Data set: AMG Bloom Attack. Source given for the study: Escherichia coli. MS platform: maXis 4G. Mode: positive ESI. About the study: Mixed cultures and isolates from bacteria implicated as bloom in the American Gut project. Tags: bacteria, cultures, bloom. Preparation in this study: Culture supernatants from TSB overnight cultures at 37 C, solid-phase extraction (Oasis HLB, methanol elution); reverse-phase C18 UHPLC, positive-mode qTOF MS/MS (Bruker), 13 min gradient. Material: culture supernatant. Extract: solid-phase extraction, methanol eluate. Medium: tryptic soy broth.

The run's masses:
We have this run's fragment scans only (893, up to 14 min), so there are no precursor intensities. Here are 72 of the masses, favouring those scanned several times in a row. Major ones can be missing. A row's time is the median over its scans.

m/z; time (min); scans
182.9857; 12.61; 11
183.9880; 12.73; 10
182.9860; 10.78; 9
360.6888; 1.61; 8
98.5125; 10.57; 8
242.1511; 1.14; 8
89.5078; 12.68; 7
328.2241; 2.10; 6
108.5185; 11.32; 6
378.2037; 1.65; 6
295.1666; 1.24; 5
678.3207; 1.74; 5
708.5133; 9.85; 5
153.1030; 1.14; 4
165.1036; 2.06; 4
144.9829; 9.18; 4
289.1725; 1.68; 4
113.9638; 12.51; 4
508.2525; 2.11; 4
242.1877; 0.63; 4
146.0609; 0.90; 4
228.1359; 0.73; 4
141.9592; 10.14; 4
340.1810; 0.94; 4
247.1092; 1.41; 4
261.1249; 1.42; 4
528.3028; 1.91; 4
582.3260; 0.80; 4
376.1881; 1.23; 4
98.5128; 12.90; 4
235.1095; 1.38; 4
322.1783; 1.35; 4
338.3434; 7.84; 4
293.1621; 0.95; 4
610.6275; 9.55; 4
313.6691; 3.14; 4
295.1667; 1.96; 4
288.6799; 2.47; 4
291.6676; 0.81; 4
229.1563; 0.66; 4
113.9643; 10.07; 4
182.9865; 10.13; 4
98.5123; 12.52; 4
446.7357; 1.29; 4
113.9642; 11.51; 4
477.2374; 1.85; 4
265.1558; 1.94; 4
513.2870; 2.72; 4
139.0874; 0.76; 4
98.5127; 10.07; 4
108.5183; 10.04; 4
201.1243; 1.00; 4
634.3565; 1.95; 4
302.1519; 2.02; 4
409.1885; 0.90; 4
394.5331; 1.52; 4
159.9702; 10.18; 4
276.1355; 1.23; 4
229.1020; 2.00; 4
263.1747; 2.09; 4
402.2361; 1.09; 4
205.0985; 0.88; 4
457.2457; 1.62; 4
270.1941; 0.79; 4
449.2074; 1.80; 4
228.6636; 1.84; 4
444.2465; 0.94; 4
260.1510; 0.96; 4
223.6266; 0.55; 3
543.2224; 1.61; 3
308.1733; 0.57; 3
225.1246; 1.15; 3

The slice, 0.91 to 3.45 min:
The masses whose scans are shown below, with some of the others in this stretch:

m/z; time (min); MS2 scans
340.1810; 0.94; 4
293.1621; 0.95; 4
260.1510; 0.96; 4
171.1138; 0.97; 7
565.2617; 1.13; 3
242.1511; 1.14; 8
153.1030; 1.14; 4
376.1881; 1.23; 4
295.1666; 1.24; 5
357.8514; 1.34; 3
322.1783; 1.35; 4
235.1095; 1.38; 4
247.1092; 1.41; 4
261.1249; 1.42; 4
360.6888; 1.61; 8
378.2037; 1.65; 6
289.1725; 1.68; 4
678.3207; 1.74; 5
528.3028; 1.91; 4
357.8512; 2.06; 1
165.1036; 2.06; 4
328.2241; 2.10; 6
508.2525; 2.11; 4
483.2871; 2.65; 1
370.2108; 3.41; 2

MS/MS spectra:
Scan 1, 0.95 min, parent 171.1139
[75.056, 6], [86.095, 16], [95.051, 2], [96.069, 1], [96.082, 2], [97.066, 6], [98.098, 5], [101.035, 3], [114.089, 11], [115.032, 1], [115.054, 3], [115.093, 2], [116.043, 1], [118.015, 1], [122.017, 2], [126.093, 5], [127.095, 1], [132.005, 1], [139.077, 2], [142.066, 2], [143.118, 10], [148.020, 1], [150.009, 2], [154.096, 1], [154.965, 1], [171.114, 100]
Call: C8H15N2O2+; most likely C8H14N2O2 as [M+H]+. No structure assigned. This scan alone may not settle the call.
Peaks:
- 75.056 C2H7N2O+ (loss of C6H8O)
- 86.095 C5H12N+ (loss of C3H3NO2)
- 96.082 C6H10N+ (loss of C2H5NO2)
- 97.066 C6H9O+ (loss of C2H6N2O)
- 98.098 C6H12N+ (loss of C2H3NO2)
- 101.035 C3H5N2O2+ (loss of C5H10)
- 126.093 C7H12NO+ (loss of CH3NO)
- 143.118 C7H15N2O+ (loss of CO)
- 171.114 precursor
Candidates for C8H14N2O2 [M+H]+, with the chance of each:
- CCC(C)C1NC(=O)CNC1=O: 0.18
- 3-(2-methylpropyl)piperazine-2,5-dione, CC(C)CC1NC(=O)CNC1=O: 0.08
- 3,3-diethylpiperazine-2,5-dione, CCC1(CC)NC(=O)CNC1=O: 0.05
- none of these: 0.69

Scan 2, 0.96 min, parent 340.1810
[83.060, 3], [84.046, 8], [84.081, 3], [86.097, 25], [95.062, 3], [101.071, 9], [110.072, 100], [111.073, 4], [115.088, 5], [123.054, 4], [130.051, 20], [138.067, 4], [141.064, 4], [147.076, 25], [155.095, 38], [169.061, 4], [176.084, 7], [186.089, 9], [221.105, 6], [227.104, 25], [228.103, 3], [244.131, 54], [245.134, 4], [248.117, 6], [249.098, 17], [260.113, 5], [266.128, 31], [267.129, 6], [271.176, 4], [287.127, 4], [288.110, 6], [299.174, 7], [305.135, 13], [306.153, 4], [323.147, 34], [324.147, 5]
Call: Fragments with one fitting formula: 101.071 C4H9N2O+, 86.097 C5H12N+, 84.046 C4H6NO+.

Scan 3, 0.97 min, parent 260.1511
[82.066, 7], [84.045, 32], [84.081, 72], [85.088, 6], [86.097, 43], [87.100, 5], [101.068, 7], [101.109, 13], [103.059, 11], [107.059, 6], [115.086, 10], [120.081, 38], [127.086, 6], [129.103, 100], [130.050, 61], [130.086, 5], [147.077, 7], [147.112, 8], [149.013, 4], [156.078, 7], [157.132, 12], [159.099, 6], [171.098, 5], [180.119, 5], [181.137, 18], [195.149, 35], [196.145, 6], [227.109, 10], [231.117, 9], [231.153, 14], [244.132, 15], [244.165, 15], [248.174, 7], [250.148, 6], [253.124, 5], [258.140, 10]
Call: Tentative composition C13H18N5O+. This spectrum alone may not be enough to confirm it.
Peaks:
- 82.066 C5H8N+ (loss of C8H10N4O)
- 84.045 C4H6NO+ (loss of C9H12N4)
- 84.081 C5H10N+ (loss of C8H8N4O)
- 86.097 C5H12N+ (loss of C8H6N4O)
- 107.059 C6H7N2+ (loss of C7H11N3O)
- 115.086 C5H11N2O+ (loss of C8H7N3)
- 120.081 C8H10N+ (loss of C5H8N4O)
- 127.086 C6H11N2O+ (loss of C7H7N3)
- 129.103 C6H13N2O+ (loss of C7H5N3)
Candidates for C13H17N5O [M+H]+, with the chance of each:
- 1,N6-Hydroxy-epoxyoctenal-adenine, CCCCCC(O)c1cnc2c3[nH]cnc3ncn12: 0.50
- none of these: 0.50

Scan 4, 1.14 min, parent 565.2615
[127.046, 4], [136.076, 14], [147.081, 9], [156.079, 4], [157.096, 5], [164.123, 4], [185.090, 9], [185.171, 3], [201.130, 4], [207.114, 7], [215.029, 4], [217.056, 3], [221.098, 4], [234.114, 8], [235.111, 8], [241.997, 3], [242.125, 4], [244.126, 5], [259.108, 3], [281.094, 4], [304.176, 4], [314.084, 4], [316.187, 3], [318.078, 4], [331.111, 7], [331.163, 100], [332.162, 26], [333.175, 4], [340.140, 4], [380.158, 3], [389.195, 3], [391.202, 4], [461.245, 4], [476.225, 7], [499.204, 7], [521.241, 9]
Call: C25H37N6O9+; most likely C25H36N6O9 as [M+H]+. No structure assigned. This scan alone may not settle the call.
Peaks:
- 136.076 C8H10NO+
- 147.081 C10H11O+
- 157.096 C7H13N2O2+
- 207.114 C11H15N2O2+
- 235.111 C17H15O+
- 244.126 C5H18N5O6+
- 314.084 C13H16NO8+
Candidates for C25H36N6O9 [M+H]+, with the chance of each:
- CC(N)C(=O)NC(Cc1ccc(O)cc1)C(=O)N1CCCC1C(=O)NC(CO)C(=O)NCC(=O)NC(C)C(=O)O (in silico): 0.09
- CC(NC(=O)CNC(=O)C(CO)NC(=O)C1CCCN1C(=O)C(C)NC(=O)C(N)Cc1ccc(O)cc1)C(=O)O (in silico): 0.03
- none of these: 0.88

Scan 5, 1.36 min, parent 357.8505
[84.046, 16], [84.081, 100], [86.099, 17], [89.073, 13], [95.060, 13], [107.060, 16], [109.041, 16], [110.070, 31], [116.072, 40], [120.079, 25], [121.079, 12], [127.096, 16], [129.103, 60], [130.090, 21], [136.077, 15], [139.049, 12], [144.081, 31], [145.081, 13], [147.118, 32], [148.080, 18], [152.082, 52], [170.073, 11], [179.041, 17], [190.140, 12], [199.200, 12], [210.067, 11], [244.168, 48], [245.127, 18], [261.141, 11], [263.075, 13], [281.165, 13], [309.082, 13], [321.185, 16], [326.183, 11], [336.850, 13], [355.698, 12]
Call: Fragments with one fitting formula: 144.081 C10H10N+, 129.103 C6H13N2O+, 116.072 C5H10NO2+, 84.081 C5H10N+.

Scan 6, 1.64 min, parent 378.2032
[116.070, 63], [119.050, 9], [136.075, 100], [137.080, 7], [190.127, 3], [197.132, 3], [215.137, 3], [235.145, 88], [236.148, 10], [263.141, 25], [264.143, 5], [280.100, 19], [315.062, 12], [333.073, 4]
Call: [M+H]+ of C19H27N3O5; a weak lead is Tyr-Val-Pro, CC(C)C(NC(=O)C(N)Cc1ccc(O)cc1)C(=O)N1CCCC1C(=O)O or something close to it.
Peaks:
- 116.070 C5H10NO2+
- 119.050 C8H7O+
- 136.075 C8H10NO+

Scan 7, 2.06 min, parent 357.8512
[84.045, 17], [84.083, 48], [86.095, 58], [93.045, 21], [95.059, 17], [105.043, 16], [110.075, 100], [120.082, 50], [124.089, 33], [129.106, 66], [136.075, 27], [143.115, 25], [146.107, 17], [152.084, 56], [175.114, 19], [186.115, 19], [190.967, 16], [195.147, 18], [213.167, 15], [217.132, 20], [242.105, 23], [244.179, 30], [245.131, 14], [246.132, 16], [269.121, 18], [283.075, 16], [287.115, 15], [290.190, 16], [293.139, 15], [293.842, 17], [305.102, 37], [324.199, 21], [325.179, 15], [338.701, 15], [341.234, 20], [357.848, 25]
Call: Fragments with one fitting formula: 86.095 C5H12N+, 84.045 C4H6NO+.

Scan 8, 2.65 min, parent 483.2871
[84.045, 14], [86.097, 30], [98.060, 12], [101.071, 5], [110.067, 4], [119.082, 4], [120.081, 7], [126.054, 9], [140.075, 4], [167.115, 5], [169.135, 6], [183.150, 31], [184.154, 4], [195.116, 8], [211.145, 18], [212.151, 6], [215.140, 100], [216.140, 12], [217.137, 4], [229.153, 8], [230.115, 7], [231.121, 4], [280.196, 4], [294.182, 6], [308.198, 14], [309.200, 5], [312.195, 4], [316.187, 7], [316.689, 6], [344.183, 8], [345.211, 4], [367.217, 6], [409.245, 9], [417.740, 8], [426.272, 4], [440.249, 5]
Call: Fragments with one fitting formula: 120.081 C8H10N+, 101.071 C4H9N2O+, 86.097 C5H12N+, 84.045 C4H6NO+. Candidate ion formulas, none certain: C28H39N2O5+ 0.10.

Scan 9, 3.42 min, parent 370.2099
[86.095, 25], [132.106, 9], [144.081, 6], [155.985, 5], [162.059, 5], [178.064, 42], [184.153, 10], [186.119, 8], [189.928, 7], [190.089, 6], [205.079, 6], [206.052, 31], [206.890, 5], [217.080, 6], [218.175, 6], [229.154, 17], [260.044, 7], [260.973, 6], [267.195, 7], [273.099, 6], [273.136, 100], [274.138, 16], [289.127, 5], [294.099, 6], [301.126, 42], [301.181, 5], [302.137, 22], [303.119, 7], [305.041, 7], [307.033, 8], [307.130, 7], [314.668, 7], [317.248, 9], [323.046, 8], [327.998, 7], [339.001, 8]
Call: Fragments with one fitting formula: 144.081 C10H10N+, 86.095 C5H12N+.

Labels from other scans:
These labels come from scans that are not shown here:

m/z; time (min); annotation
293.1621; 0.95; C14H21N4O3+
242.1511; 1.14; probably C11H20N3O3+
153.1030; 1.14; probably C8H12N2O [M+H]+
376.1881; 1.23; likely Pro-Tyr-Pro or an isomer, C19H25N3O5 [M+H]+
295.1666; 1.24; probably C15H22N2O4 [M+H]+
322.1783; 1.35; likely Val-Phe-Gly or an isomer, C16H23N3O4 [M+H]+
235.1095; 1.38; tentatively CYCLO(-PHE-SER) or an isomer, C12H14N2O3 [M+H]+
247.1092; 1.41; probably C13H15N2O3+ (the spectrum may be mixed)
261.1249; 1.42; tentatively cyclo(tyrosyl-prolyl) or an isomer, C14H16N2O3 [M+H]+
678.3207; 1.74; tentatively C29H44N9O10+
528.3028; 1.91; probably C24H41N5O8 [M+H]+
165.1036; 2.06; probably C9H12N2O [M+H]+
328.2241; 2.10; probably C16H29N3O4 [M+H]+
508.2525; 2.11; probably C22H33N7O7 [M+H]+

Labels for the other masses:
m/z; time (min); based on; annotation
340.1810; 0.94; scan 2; no label
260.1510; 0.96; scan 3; tentatively C13H18N5O+
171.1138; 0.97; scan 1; probably C8H14N2O2 [M+H]+
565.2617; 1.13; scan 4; probably C25H36N6O9 [M+H]+
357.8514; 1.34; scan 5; no label
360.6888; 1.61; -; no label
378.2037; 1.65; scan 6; tentatively Tyr-Val-Pro or an isomer, C19H27N3O5 [M+H]+
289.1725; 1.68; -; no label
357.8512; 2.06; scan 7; no label
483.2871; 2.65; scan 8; no label
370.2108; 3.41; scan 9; no label